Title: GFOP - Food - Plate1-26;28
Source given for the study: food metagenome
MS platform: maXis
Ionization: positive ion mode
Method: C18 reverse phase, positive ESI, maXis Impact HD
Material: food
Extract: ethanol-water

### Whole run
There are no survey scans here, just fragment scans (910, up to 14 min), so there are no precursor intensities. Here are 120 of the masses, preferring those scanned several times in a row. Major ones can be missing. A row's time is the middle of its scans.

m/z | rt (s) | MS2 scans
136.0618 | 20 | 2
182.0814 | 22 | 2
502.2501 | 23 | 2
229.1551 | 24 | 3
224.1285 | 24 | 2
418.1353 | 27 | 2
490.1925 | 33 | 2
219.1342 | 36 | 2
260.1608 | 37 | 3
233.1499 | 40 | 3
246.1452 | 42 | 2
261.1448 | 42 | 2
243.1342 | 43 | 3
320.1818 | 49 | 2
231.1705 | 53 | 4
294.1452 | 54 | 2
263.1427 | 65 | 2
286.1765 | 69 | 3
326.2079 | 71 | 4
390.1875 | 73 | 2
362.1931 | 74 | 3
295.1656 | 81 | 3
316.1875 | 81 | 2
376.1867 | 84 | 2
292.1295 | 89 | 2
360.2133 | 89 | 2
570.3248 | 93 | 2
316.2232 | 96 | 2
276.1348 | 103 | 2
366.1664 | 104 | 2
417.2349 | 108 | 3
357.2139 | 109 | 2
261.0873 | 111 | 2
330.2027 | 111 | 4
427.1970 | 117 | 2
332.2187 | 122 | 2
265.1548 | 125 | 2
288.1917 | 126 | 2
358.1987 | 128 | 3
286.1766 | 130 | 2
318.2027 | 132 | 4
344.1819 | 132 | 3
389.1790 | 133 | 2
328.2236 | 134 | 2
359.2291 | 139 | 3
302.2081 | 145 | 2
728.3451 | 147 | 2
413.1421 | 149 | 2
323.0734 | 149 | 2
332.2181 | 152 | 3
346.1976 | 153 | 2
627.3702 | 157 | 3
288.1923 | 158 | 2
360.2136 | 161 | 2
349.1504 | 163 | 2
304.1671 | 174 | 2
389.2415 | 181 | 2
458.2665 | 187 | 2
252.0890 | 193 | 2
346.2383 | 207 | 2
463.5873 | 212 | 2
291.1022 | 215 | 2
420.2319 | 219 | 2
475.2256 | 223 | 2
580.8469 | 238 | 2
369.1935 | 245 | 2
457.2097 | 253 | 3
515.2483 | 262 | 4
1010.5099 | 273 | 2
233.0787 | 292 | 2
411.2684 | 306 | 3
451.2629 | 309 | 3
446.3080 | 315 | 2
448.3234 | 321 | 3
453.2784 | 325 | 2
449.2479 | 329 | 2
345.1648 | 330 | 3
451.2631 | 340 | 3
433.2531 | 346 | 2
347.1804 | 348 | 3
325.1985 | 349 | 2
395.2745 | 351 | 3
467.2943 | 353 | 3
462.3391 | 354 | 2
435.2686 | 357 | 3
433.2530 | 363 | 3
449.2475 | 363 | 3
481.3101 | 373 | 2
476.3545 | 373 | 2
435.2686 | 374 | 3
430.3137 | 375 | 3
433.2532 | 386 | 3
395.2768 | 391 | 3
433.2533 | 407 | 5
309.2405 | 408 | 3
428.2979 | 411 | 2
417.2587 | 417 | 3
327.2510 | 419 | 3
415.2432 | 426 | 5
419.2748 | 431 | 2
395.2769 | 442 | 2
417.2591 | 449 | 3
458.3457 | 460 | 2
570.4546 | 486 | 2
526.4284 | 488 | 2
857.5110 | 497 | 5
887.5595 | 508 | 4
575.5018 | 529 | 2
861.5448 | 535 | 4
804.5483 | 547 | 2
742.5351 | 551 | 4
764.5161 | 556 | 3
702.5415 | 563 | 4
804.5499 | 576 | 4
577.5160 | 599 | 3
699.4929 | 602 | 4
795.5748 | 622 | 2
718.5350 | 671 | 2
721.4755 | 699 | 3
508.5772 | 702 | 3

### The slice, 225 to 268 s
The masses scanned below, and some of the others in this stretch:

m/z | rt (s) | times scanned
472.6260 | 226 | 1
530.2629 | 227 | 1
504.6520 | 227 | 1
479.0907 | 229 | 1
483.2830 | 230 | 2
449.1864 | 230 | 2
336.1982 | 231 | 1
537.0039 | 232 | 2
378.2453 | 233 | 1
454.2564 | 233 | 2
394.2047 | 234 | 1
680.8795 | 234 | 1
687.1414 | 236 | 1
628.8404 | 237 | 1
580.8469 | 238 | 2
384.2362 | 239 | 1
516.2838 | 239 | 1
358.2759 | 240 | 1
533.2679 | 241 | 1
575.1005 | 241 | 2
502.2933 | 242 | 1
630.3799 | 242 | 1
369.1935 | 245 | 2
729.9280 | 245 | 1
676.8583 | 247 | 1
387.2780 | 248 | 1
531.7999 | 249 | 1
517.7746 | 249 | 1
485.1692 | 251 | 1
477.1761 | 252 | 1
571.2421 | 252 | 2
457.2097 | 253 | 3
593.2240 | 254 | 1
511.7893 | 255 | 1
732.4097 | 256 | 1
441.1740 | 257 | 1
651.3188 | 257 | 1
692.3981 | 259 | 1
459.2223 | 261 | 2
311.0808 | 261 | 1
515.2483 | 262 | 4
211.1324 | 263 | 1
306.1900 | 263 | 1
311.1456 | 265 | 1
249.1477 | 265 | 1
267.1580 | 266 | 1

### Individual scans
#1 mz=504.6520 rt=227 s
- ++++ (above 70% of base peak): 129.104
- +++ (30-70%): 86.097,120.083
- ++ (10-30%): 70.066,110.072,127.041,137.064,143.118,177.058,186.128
By mass alone: 86.097 C5H12N+, 70.066 C4H8N+. No formula scored well. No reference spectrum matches.

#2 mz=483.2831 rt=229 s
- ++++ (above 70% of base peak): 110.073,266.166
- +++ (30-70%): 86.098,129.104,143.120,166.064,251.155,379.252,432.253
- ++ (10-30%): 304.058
By mass alone: 86.098 C5H12N+. No formula scored well. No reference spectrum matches.

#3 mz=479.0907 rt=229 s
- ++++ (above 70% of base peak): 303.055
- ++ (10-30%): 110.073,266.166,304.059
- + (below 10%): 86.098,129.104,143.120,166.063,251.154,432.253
Precursor loses C6H8O6 to 303.055. By mass alone: 86.098 C5H12N+. No formula scored well. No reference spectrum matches.

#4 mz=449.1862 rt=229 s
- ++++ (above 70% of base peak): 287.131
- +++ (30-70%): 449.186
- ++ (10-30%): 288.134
Precursor loses C6H10O5 to 287.131. Ranked ion formulas (unconfirmed): C21H29N4O5S+, score 0.09. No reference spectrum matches.

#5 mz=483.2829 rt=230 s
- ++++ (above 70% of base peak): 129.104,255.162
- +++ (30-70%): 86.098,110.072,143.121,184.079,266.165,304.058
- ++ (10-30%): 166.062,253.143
By mass alone: 86.098 C5H12N+. No formula scored well. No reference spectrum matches.

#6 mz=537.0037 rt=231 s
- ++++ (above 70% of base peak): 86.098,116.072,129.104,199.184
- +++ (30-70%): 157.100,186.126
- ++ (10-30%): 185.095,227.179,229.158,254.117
By mass alone: 116.072 C5H10NO2+, 86.098 C5H12N+. No formula scored well. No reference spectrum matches.

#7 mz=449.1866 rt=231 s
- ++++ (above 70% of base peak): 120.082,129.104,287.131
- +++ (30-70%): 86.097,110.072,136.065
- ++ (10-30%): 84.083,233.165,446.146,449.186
Precursor loses C6H10O5 to 287.131. By mass alone: 129.104 C6H13N2O+, 86.097 C5H12N+. No formula scored well. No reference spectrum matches.

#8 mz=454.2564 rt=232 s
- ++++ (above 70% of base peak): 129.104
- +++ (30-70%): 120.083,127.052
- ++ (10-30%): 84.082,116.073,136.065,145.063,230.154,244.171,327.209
By mass alone: 84.082 C5H10N+. No formula scored well. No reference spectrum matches.

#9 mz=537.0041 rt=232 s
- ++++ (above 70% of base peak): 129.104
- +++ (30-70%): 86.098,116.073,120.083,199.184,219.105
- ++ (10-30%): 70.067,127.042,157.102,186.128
By mass alone: 86.098 C5H12N+, 70.067 C4H8N+. No formula scored well. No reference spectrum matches.

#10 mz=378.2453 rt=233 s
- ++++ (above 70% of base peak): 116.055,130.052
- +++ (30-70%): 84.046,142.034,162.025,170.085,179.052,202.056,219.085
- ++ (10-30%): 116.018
By mass alone: 84.046 C4H6NO+. No formula scored well. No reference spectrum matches.

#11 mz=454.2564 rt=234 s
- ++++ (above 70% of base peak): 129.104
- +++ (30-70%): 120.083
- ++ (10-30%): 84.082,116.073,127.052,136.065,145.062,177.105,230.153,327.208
By mass alone: 84.082 C5H10N+. No formula scored well. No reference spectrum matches.

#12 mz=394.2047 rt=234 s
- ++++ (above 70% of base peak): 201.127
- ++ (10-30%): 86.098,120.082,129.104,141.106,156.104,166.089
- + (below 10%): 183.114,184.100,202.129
By mass alone: 129.104 C6H13N2O+, 86.098 C5H12N+. No formula scored well. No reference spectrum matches.

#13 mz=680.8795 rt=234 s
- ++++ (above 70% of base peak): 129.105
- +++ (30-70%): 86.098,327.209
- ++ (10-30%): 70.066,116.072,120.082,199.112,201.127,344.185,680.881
By mass alone: 116.072 C5H10NO2+, 86.098 C5H12N+, 70.066 C4H8N+. No formula scored well. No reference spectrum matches.

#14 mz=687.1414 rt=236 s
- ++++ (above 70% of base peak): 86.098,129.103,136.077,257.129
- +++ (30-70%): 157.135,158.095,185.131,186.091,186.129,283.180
By mass alone: 157.135 C8H17N2O+, 86.098 C5H12N+. No formula scored well. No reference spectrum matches.

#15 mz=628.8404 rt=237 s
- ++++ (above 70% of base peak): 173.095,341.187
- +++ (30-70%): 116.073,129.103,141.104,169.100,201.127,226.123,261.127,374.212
No formula scored well. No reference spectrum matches.

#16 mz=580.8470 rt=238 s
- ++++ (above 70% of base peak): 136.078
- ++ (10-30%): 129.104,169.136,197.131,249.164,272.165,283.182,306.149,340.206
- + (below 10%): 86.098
By mass alone: 129.104 C6H13N2O+, 86.098 C5H12N+. No formula scored well. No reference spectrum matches.

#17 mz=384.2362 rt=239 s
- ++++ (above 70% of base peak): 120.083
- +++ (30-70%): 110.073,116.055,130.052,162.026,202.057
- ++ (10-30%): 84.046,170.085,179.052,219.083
By mass alone: 84.046 C4H6NO+. No formula scored well. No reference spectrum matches.

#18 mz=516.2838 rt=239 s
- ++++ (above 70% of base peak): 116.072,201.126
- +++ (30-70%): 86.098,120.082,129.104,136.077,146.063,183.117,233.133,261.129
C26H38N5O6+; most likely C26H37N5O6 as [M+H]+. No structure assigned. This scan alone may not settle the call. Estimated probability 0.81.
Possible structures for C26H37N5O6 [M+H]+ (probability):
CC(C)C(NC(=O)C1CCCN1C(=O)C(Cc1ccccc1)NC(=O)C1CCCN1C(=O)CN)C(=O)O (in silico): 0.16
none of these: 0.84
Annotated peaks:
86.098: C5H12N+
116.072: C5H10NO2+
120.082: C8H10N+
136.077: C8H10NO+
183.117: C14H15+
201.126: C14H17O+
233.133: C18H17+
261.129: C19H17O+

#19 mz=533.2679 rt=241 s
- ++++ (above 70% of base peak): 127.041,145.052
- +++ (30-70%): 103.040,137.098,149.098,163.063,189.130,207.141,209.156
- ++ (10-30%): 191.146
By mass alone: 137.098 C9H13O+. No formula scored well. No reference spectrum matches.

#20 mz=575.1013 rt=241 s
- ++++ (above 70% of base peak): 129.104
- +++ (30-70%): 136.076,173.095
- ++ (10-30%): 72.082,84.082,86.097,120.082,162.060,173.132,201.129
By mass alone: 86.097 C5H12N+, 84.082 C5H10N+, 72.082 C4H10N+. No formula scored well. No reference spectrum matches.

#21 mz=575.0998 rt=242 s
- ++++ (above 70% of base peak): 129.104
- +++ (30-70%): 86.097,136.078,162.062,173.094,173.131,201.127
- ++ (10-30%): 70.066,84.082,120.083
By mass alone: 86.097 C5H12N+, 84.082 C5H10N+, 70.066 C4H8N+. No formula scored well. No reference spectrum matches.

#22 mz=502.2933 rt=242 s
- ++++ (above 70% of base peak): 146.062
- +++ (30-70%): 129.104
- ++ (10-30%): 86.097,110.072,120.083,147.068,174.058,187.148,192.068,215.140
By mass alone: 129.104 C6H13N2O+, 86.097 C5H12N+. No formula scored well. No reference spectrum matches.

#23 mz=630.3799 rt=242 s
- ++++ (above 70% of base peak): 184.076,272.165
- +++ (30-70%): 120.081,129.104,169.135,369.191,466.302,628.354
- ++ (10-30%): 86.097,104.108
By mass alone: 169.135 C9H17N2O+, 104.108 C5H14NO+, 86.097 C5H12N+. No formula scored well. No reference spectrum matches.

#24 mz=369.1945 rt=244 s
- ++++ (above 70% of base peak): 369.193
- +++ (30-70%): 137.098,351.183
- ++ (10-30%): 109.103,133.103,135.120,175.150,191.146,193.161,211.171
Precursor loses H2O to 351.183, C6H8O6 to 193.161. By mass alone: 137.098 C9H13O+, 109.103 C8H13+. No formula scored well. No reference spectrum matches.

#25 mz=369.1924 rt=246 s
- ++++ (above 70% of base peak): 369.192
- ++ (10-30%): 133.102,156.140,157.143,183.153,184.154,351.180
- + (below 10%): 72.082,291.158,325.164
Precursor loses H2O to 351.180. By mass alone: 157.143 C7H17N4+, 156.140 C9H18NO+, 72.082 C4H10N+. No formula scored well. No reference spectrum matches.

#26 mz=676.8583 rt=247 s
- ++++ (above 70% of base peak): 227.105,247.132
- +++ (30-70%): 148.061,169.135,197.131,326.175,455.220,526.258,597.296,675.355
No formula scored well. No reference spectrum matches.

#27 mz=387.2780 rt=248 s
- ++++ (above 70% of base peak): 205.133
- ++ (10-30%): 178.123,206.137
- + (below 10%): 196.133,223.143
Composition C20H36N4NaO2+; not identified further. Estimated probability 0.98.
Annotated peaks:
178.123: C11H16NO+
205.133: C12H17N2O+ (loss of C8H19N2NaO)

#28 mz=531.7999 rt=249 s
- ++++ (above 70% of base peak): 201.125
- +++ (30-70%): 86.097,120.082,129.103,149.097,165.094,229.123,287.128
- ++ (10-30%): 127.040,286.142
By mass alone: 86.097 C5H12N+. No formula scored well. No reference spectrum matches.

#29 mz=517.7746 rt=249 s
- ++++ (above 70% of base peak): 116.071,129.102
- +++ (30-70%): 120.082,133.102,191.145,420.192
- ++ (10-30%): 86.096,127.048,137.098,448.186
By mass alone: 116.071 C5H10NO2+, 86.096 C5H12N+. No formula scored well. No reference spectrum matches.

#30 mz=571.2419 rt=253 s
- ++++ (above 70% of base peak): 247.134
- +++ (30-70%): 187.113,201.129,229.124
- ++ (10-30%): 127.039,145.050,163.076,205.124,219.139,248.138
Composition C27H39O13+; not identified further. Estimated probability 1.00.
Annotated peaks:
127.039: C6H7O3+
145.050: C6H9O4+
163.076: C10H11O2+
187.113: C13H15O+
201.129: C14H17O+
205.124: C13H17O2+
219.139: C14H19O2+
229.124: C15H17O2+
247.134: C15H19O3+

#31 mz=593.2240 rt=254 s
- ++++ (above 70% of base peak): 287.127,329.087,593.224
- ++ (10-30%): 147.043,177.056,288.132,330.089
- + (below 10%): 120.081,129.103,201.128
C27H38NaO13+; most likely C27H38O13 as [M+Na]+. No structure assigned. Estimated probability 0.97. Likely class: Saccharolipids.
Annotated peaks:
147.043: C9H7O2+
177.056: C10H9O3+
593.224: precursor

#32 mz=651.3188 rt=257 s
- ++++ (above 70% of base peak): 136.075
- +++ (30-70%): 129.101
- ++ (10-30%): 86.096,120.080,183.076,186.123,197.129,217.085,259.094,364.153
By mass alone: 86.096 C5H12N+. No formula scored well. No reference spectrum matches.

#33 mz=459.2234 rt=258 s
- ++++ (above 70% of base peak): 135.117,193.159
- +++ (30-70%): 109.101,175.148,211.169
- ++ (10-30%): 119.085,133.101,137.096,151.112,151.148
[M+H]+ of C22H34O10; a weak lead is CC1=CC(=O)CC(C)(C)C1CCC(C)OC1OC(COC(=O)CC(=O)O)C(O)C(O)C1O or something close to it. Estimated probability 0.68.
Annotated peaks:
109.101: C8H13+
119.085: C9H11+
133.101: C10H13+
135.117: C10H15+
137.096: C9H13O+
151.112: C10H15O+
151.148: C11H19+
175.148: C13H19+
193.159: C13H21O+
211.169: C13H23O2+

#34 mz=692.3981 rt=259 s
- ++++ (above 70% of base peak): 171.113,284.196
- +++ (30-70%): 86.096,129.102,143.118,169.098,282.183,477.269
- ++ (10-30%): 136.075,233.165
By mass alone: 86.096 C5H12N+. No formula scored well. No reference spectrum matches.

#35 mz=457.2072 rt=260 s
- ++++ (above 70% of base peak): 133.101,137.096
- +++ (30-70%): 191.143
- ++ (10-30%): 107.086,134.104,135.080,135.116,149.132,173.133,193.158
C22H33O10+; most likely C22H32O10 as [M+H]+. No structure assigned. Estimated probability 0.94.
Possible structures for C22H32O10 [M+H]+ (probability):
CC1=CC(=O)CC(C)(C)C1C=CC(C)OC1OC(COC(=O)CC(=O)O)C(O)C(O)C1O (in silico): 0.19
none of these: 0.81
Annotated peaks:
107.086: C8H11+
133.101: C10H13+
135.080: C9H11O+
135.116: C10H15+
137.096: C9H13O+
149.132: C11H17+
173.133: C13H17+
191.143: C13H19O+
193.158: C13H21O+

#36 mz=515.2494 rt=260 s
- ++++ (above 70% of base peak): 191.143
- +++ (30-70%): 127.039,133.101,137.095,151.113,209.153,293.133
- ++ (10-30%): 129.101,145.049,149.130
Precursor loses C12H20O10 to 191.143. No formula scored well. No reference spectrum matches.

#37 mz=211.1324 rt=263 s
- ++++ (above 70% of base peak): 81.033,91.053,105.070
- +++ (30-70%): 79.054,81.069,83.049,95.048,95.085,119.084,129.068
Composition C12H19O3+; not identified further. Estimated probability 1.00.
Annotated peaks:
79.054: C6H7+ (loss of C6H12O3)
81.033: C5H5O+ (loss of C7H14O2)
81.069: C6H9+ (loss of C6H10O3)
83.049: C5H7O+ (loss of C7H12O2)
91.053: C7H7+ (loss of C5H12O3)
95.048: C6H7O+ (loss of C6H12O2)
95.085: C7H11+ (loss of C5H8O3)
105.070: C8H9+ (loss of C4H10O3)
119.084: C9H11+ (loss of C3H8O3)
129.068: C10H9+

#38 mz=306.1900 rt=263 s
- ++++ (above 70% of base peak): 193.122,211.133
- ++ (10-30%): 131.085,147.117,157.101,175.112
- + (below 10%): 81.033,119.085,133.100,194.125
C14H28NO6+; most likely C14H24O6 as [M+NH4]+. No structure assigned. Estimated probability 0.95.
Annotated peaks:
81.033: C5H5O+
119.085: C9H11+
131.085: C10H11+
133.100: C10H13+
147.117: C11H15+
157.101: C12H13+
175.112: C12H15O+
193.122: C12H17O2+
211.133: C12H19O3+

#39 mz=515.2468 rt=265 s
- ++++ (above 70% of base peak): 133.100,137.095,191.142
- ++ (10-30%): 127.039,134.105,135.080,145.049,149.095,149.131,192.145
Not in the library, but it fragments like a known compound (CC1=C(C=CC(C)OC2OC(CO)C(O)C(O)C2OC2OCC(O)(CO)C2O)C(C)(C)CC(=O)C1) offset by +12.0000 = +C. Ion C25H39O11+, neutral C25H38O11. Treat the relationship as a lead only.
Annotated peaks:
133.100: C10H13+
135.080: C9H11O+
137.095: C9H13O+
145.049: C6H9O4+
149.095: C10H13O+
149.131: C11H17+
191.142: C13H19O+

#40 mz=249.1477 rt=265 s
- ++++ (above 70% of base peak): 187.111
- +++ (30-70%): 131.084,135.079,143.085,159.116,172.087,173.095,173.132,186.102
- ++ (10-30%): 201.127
C15H21O3+; most likely C15H20O3 as [M+H]+. No structure assigned. Estimated probability 0.91.
Annotated peaks:
131.084: C10H11+ (loss of C5H10O3)
135.079: C9H11O+ (loss of C6H10O2)
143.085: C11H11+ (loss of C4H10O3)
159.116: C12H15+ (loss of C3H6O3)
173.095: C12H13O+ (loss of C3H8O2)
173.132: C13H17+ (loss of C2H4O3)
187.111: C13H15O+ (loss of C2H6O2)
201.127: C14H17O+ (loss of CH4O2)

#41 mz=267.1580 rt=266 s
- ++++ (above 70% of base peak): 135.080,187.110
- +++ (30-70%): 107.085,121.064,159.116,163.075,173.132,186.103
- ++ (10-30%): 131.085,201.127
C15H23O4+; most likely C15H22O4 as [M+H]+. No structure assigned. Estimated probability 0.82.
Annotated peaks:
107.085: C8H11+ (loss of C7H12O4)
121.064: C8H9O+ (loss of C7H14O3)
131.085: C10H11+ (loss of C5H12O4)
135.080: C9H11O+ (loss of C6H12O3)
159.116: C12H15+ (loss of C3H8O4)
163.075: C10H11O2+ (loss of C5H12O2)
173.132: C13H17+ (loss of C2H6O4)
187.110: C13H15O+
201.127: C14H17O+

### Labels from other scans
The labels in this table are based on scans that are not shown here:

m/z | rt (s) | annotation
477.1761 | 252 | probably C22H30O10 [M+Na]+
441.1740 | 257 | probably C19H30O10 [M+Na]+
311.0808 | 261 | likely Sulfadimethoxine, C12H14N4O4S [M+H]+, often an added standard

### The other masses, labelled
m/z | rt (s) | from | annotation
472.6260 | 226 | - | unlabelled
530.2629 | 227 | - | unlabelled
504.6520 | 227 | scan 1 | unlabelled
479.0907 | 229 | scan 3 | unlabelled
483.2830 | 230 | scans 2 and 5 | unlabelled
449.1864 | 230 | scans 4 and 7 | unlabelled
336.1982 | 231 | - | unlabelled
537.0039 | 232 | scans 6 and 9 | unlabelled
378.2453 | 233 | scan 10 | unlabelled
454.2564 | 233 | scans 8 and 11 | unlabelled
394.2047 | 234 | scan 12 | unlabelled
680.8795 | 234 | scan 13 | unlabelled
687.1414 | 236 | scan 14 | unlabelled
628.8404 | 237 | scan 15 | unlabelled
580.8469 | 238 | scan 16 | unlabelled
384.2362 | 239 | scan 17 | unlabelled
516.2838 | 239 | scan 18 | probably C26H37N5O6 [M+H]+
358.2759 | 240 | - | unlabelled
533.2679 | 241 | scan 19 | unlabelled
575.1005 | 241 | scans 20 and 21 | unlabelled
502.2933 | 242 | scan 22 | unlabelled
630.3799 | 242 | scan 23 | unlabelled
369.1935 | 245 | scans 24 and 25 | unlabelled
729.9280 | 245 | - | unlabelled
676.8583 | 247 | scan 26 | unlabelled
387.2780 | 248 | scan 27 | C20H36N4NaO2+
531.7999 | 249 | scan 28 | unlabelled
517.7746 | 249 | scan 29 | unlabelled
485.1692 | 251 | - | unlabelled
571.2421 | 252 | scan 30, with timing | probably [M+H]+ of the molecule that gives 593.2240 (C27H38O13)
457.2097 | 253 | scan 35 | probably C22H32O10 [M+H]+
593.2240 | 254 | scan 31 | probably C27H38O13 [M+Na]+
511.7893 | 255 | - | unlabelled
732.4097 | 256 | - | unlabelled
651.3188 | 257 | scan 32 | unlabelled
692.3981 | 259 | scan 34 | unlabelled
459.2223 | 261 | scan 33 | tentatively CC1=CC(=O)CC(C)(C)C1CCC(C)OC1OC(COC(=O)CC(=O)O)C(O)C(O)C1O or an isomer, C22H34O10 [M+H]+
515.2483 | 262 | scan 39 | C25H39O11+
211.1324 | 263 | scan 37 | C12H19O3+
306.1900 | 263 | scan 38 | probably C14H24O6 [M+NH4]+
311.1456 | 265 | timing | probably [M+Na]+ of the molecule that gives 306.1900 (C14H24O6)
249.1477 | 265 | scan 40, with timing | probably [M+H-H2O]+ of the molecule that gives 267.1580 (C15H22O4)
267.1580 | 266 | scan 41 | probably C15H22O4 [M+H]+

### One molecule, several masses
- At 254 s, 2 masses probably come from one molecule, C27H38O13: 593.2240 [M+Na]+ and 571.2421 [M+H]+.
- At 263 s, 2 masses probably come from one molecule, C14H24O6: 306.1900 [M+NH4]+ and 311.1456 [M+Na]+.
- At 266 s, 2 masses probably come from one molecule, C15H22O4: 267.1580 [M+H]+ and 249.1477 [M+H-H2O]+.